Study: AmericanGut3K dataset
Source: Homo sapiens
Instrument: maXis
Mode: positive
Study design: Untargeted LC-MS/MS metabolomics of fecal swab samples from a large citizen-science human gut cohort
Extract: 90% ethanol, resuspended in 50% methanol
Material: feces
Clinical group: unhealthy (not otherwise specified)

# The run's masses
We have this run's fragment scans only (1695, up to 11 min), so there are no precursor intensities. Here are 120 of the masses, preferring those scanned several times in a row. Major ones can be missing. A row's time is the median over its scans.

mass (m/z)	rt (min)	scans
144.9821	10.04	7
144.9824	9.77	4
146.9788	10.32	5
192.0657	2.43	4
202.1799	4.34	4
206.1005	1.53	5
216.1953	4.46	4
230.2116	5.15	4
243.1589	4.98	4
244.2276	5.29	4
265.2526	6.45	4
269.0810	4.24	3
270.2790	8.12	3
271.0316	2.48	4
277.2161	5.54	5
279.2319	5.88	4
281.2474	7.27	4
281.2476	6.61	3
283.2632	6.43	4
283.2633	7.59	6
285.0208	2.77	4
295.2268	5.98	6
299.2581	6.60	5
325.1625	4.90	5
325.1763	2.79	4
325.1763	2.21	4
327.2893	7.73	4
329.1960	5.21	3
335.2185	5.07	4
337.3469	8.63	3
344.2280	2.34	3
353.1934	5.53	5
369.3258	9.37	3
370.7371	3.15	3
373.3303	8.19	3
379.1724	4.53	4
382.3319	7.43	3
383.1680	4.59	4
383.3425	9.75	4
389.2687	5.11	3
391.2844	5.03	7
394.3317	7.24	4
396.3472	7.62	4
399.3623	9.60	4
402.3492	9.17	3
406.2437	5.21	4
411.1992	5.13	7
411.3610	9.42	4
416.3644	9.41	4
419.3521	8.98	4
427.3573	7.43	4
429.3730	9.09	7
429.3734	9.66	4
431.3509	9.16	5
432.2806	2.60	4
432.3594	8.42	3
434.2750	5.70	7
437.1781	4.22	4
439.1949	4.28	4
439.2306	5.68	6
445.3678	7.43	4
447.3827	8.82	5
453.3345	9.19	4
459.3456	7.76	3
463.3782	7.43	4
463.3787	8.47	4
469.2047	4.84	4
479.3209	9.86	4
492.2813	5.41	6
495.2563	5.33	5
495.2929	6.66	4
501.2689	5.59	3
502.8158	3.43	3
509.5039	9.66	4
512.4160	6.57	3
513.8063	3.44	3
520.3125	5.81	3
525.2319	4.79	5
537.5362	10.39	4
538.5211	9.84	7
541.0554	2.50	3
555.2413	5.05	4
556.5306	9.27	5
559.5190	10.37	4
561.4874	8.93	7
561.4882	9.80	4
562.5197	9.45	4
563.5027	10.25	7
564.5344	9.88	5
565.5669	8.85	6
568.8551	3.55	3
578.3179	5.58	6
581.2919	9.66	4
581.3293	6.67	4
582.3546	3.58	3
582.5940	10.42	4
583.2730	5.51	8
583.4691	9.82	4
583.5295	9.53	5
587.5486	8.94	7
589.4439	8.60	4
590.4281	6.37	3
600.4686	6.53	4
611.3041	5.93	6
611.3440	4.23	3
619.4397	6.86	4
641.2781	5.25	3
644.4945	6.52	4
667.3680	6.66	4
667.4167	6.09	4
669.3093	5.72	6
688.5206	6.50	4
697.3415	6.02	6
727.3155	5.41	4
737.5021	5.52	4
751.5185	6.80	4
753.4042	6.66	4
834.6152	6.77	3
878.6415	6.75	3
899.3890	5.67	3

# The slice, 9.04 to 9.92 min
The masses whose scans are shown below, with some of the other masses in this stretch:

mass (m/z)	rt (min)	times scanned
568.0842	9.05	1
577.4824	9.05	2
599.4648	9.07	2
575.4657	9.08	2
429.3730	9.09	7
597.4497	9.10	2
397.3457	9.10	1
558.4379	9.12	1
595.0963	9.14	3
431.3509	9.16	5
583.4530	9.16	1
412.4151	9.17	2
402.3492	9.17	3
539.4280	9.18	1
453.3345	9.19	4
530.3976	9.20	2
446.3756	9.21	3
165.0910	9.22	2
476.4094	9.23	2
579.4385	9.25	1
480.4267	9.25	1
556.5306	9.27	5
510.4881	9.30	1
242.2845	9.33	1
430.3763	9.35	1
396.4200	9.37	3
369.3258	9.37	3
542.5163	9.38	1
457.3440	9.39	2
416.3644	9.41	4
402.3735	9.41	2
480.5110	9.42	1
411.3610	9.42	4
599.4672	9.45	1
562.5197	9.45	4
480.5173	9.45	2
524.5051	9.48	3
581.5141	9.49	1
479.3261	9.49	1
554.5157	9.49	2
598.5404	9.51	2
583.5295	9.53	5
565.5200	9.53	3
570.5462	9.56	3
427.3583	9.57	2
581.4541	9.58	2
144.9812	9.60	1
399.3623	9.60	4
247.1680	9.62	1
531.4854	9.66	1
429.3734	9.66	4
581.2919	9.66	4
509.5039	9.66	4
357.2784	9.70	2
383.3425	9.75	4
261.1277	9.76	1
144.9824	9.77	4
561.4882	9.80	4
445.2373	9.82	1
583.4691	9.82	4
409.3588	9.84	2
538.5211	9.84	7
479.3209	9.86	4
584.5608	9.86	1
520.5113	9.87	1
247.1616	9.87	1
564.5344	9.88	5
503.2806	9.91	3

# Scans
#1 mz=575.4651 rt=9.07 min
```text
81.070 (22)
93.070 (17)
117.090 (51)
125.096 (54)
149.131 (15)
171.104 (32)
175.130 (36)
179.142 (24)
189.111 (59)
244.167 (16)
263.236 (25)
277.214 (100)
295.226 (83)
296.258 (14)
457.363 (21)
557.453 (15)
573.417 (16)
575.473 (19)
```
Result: Tentative composition C36H63O5+. This scan alone may not settle the call.

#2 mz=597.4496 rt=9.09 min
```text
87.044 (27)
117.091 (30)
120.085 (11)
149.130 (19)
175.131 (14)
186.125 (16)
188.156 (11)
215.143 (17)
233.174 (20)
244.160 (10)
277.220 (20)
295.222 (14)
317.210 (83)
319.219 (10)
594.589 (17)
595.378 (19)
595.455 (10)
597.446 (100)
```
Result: Tentative composition C36H62NaO5+. This ion alone may not settle the call.
Peak formulas, by exact mass:
- m/z 87.044 C4H7O2+
- m/z 117.091 C6H13O2+
- m/z 188.156 C14H20+•
- m/z 215.143 C15H19O+
- m/z 233.174 C12H25O4+
- m/z 317.210 C18H30NaO3+
- m/z 597.446 precursor

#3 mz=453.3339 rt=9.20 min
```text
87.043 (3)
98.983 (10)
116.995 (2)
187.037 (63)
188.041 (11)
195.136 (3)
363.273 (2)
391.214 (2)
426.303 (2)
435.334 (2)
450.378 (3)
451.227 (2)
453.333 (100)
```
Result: Tentative composition C23H50O6P+. This scan alone may not settle the call.
Peak formulas, by exact mass:
- m/z 98.983 H4O4P+
- m/z 187.037 C4H12O6P+
- m/z 453.333 precursor
Chance of each structure for C23H49O6P [M+H]+:
- 8% 2,3-dihydroxypropyl icosyl hydrogen phosphate, CCCCCCCCCCCCCCCCCCCCOP(=O)(O)OCC(O)CO
- 3% CC(C)(CCCCCO)CCCCOCCCCC(C)(C)CCCCOP(=O)(O)O
- 89% other

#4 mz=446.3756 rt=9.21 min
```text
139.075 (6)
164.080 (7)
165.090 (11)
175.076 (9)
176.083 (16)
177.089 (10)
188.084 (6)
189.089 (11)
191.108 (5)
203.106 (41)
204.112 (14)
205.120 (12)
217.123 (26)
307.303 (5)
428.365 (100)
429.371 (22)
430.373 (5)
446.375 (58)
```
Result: Ranked ion formulas (unconfirmed): C25H53NO3P+ 0.48. Precursor loses H2O to 428.365. Small ions: 139.075 C8H11O2+.

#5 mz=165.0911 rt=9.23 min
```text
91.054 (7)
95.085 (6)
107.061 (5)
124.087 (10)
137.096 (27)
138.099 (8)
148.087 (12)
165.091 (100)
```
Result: C10H13O2+; most likely C10H12O2 as [M+H]+. No structure assigned.
Peak formulas, by exact mass:
- m/z 91.054 C7H7+ (C3H6O2 lost)
- m/z 95.085 C7H11+ (C3H2O2 lost)
- m/z 137.096 C9H13O+ (CO lost)
- m/z 165.091 precursor
Chance of each structure for C10H12O2 [M+H]+:
- 5% Thymoquinone, CC1=CC(=O)C(C(C)C)=CC1=O
- 5% Duroquinone, CC1=C(C)C(=O)C(C)=C(C)C1=O
- 3% 2-ethyl-4-oxoocta-2,5,7-trienal, C=CC=CC(=O)C=C(C=O)CC
- 87% other

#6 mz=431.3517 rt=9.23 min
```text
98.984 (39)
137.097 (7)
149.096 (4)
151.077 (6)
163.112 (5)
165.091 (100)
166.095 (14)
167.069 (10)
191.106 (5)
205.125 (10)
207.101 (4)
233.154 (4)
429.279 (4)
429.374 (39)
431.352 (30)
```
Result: Ion formula C28H47O3+; adduct and structure open. This scan alone may not settle the call.
Peak formulas, by exact mass:
- m/z 137.097 C9H13O+
- m/z 163.112 C11H15O+
- m/z 165.091 C10H13O2+
- m/z 191.106 C12H15O2+
- m/z 233.154 C15H21O2+
- m/z 431.352 precursor

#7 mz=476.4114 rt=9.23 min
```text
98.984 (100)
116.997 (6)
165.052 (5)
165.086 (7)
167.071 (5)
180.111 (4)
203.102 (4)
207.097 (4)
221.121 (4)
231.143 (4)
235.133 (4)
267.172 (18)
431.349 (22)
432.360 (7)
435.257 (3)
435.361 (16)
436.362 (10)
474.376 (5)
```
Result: Tentative composition C30H54NO3+. This scan alone may not settle the call. Some main peaks are unassigned, so the spectrum may be mixed.

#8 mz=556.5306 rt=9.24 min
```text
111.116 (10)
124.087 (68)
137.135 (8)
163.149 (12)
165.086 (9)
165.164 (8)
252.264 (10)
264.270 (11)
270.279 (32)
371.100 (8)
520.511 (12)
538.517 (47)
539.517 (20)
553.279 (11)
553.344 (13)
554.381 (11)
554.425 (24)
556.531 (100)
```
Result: Tentative composition C34H70NO4+.

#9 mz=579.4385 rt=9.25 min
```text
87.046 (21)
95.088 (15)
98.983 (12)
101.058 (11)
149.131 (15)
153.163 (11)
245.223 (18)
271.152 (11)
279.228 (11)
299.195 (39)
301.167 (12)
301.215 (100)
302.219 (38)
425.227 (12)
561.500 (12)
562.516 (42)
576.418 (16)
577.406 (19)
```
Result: Tentative composition C36H60NaO4+.

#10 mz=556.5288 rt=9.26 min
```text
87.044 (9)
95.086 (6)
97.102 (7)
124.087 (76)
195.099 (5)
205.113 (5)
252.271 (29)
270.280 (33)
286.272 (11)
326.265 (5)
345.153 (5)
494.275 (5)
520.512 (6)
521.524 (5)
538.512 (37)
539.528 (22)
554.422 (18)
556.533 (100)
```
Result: Tentative composition C34H70NO4+.

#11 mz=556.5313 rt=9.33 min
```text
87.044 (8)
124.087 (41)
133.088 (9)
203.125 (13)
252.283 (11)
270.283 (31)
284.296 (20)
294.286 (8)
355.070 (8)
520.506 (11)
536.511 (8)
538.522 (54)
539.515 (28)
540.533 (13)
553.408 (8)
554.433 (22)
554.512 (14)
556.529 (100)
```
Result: Ion formula C34H70NO4+; adduct and structure open. This scan alone may not settle the call.

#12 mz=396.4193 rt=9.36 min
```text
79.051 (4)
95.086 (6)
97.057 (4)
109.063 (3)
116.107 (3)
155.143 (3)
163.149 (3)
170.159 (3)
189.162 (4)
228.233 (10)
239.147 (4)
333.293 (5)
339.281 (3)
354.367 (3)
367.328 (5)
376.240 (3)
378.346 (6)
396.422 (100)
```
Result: Tentative composition C26H54NO+. This scan alone may not settle the call.

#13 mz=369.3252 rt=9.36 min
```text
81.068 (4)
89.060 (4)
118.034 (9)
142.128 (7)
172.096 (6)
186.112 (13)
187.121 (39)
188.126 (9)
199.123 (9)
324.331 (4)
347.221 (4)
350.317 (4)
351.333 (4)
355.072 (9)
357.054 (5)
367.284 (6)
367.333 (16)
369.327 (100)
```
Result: Tentative composition C25H41N2+. This scan alone may not settle the call.

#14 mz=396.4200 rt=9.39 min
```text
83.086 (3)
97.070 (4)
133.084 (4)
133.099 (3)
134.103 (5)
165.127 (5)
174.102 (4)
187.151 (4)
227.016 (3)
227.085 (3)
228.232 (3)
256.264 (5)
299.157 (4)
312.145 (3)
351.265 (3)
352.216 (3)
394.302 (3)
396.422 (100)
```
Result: Tentative composition C26H54NO+. This scan alone may not settle the call.

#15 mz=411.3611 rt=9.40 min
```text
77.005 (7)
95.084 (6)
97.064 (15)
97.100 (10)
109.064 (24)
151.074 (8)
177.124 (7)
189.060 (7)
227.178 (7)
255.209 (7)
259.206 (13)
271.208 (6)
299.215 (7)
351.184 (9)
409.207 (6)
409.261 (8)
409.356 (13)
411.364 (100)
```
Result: Ion formula C29H47O+; adduct and structure open. This scan alone may not settle the call.

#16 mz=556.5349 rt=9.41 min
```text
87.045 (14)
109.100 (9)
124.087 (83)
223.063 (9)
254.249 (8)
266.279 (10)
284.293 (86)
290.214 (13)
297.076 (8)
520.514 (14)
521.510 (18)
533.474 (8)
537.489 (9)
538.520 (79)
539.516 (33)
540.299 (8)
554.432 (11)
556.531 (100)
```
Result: Precursor loses 2 H2O to 520.514. Small ions: 124.087 C6H10N3+, 87.045 C4H7O2+.

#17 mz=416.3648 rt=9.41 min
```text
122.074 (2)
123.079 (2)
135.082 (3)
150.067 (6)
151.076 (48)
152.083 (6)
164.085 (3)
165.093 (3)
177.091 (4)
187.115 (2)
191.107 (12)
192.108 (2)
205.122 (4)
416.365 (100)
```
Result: Ranked ion formulas (unconfirmed): C24H51NO2P+ 0.11. Small ions: 151.076 C9H11O2+.

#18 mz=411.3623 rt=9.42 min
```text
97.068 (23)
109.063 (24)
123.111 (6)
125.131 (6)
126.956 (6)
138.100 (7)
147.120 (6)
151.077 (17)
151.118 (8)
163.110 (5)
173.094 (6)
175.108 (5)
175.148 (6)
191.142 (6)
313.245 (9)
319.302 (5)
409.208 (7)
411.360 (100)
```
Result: Tentative composition C29H47O+. This scan alone may not settle the call.

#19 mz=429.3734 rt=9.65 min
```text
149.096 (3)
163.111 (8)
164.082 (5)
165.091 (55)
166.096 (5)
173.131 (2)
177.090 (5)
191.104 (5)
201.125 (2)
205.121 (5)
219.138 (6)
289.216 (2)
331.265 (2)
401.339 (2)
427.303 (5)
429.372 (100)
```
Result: C29H49O2+; most likely C29H48O2 as [M+H]+. No structure assigned. Likely class: Prenol lipids.
Peak formulas, by exact mass:
- m/z 149.096 C10H13O+
- m/z 163.111 C11H15O+
- m/z 165.091 C10H13O2+
- m/z 177.090 C11H13O2+
- m/z 205.121 C13H17O2+
- m/z 219.138 C14H19O2+
- m/z 429.372 precursor

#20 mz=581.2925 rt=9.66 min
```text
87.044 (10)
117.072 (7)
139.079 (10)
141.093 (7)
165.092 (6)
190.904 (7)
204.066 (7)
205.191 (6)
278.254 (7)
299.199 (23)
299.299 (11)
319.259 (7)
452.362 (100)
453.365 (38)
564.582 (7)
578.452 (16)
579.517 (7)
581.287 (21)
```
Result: Small ions: 87.044 C4H7O2+.

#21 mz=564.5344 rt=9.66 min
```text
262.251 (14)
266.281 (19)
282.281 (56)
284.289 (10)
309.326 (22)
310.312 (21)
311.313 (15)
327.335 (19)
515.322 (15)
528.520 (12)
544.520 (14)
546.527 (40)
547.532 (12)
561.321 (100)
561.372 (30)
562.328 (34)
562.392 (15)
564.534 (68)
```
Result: Tentative composition C36H70NO3+. Some main peaks are unassigned, so the spectrum may be mixed.

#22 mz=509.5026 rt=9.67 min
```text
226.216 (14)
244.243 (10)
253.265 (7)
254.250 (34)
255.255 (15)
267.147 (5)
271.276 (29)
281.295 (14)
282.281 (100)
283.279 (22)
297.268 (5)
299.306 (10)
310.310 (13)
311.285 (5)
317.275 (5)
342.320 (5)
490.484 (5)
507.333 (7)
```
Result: Tentative composition C32H65N2O2+. This scan alone may not settle the call.

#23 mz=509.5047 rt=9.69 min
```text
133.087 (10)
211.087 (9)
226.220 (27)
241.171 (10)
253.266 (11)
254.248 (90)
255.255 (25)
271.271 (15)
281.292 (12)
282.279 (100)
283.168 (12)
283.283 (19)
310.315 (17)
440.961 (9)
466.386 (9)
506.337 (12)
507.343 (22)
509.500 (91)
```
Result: Ranked ion formulas (unconfirmed): C32H65N2O2+ 0.29.

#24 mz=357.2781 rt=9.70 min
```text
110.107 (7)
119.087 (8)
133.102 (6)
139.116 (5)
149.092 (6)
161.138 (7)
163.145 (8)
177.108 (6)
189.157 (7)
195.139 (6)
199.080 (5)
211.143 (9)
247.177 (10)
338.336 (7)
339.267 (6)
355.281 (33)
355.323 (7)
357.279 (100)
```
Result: Ion formula C24H37O2+; adduct and structure open. This scan alone may not settle the call.

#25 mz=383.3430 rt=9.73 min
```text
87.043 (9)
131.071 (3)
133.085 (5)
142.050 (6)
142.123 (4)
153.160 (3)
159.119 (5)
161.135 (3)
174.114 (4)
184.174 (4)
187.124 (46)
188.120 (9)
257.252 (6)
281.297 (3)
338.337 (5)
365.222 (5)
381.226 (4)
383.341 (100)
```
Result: Tentative composition C26H43N2+. This scan alone may not settle the call.

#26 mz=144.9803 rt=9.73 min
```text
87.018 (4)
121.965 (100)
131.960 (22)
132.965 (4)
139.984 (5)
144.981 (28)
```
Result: Likely inorganic or metal-containing ion. This scan alone may not settle the call.

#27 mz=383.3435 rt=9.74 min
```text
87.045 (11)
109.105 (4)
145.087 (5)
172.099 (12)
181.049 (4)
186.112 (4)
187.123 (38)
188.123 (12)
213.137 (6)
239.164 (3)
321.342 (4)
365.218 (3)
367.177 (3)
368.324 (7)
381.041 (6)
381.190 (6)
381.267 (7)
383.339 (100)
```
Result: Small ions: 87.045 C4H7O2+.

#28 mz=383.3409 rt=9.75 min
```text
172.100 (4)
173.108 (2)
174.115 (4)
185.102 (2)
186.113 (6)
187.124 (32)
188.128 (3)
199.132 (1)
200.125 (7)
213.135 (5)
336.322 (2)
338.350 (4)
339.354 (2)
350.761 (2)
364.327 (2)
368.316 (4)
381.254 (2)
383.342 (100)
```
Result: Tentative composition C26H43N2+. This scan alone may not settle the call.
Peak formulas, by exact mass:
- m/z 172.100 C11H12N2+•
- m/z 173.108 C11H13N2+
- m/z 174.115 C11H14N2+•
- m/z 187.124 C12H15N2+
- m/z 383.342 precursor

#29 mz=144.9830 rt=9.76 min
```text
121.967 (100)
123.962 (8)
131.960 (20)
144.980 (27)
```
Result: Likely inorganic or metal-containing ion.

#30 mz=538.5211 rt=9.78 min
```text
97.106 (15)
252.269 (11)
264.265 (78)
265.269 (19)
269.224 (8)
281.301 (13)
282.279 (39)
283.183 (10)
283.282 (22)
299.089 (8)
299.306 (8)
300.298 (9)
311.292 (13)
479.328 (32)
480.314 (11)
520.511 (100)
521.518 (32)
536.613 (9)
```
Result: Ion formula C34H68NO3+; adduct and structure open. This scan alone may not settle the call.

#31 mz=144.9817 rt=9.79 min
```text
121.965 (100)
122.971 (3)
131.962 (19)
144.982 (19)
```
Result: Ion formula C2H7ClO3P+; adduct and structure open. This scan alone may not settle the call. Some main peaks are unassigned, so the spectrum may be mixed.

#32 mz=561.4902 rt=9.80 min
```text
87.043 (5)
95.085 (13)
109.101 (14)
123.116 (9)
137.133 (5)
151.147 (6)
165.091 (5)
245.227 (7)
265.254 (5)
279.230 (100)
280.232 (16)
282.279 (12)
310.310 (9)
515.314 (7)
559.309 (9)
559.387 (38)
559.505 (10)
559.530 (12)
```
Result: Small ions: 165.091 C10H13O2+, 137.133 C10H17+, 109.101 C8H13+, 95.085 C7H11+.

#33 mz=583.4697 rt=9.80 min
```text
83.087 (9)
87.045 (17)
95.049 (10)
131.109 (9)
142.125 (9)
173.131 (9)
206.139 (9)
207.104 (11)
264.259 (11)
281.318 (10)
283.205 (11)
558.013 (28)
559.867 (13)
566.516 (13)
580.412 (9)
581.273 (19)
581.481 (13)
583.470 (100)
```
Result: Ion formula C36H64NaO4+; adduct and structure open. This ion alone may not settle the call.

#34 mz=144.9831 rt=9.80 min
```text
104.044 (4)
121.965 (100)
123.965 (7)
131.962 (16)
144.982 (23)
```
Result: Likely inorganic or metal-containing ion.

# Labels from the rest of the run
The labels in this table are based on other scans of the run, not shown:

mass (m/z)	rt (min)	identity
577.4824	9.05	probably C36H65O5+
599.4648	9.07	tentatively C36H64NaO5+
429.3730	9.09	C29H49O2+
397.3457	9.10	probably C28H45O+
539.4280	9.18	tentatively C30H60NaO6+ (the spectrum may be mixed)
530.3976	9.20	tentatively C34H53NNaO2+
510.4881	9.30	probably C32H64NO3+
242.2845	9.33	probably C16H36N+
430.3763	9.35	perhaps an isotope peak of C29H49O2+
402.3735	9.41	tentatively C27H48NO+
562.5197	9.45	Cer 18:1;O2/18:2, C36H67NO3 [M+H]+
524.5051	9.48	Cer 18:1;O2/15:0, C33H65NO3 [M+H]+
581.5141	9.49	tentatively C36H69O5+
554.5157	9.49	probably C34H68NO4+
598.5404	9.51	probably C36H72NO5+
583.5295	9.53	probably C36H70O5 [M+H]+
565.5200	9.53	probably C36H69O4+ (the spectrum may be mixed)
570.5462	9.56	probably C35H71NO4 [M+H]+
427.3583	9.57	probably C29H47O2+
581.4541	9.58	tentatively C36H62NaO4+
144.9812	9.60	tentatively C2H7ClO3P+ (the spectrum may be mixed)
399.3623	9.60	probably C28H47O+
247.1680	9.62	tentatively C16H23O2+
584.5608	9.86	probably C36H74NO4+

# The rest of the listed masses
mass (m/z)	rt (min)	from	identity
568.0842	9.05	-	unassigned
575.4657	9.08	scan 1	tentatively C36H63O5+
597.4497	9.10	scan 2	tentatively C36H62NaO5+
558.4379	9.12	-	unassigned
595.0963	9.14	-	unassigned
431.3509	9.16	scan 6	probably C28H47O3+
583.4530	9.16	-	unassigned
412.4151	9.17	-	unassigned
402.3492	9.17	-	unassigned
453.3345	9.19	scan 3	tentatively C23H50O6P+
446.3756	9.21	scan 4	unassigned
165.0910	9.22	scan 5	probably C10H12O2 [M+H]+
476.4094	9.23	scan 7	tentatively C30H54NO3+ (the spectrum may be mixed)
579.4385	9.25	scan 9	tentatively C36H60NaO4+
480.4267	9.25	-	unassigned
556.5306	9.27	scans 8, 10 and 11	tentatively C34H70NO4+
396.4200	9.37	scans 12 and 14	tentatively C26H54NO+
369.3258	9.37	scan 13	tentatively C25H41N2+
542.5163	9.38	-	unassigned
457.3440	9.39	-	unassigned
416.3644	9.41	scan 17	unassigned
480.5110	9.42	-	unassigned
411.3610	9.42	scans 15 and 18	probably C29H47O+
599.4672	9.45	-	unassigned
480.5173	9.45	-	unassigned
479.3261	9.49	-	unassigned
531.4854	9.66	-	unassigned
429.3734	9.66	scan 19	probably C29H48O2 [M+H]+
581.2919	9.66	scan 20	unassigned
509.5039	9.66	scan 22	tentatively C32H65N2O2+
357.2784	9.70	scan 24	probably C24H37O2+
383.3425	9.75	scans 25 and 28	tentatively C26H43N2+
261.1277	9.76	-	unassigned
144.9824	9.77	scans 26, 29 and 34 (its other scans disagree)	probably an inorganic or metal-containing ion
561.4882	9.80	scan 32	unassigned
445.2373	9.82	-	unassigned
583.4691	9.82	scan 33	probably C36H64NaO4+
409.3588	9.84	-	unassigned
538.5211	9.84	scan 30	probably C34H68NO3+
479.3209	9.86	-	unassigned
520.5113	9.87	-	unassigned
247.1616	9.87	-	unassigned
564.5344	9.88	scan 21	tentatively C36H70NO3+ (the spectrum may be mixed)
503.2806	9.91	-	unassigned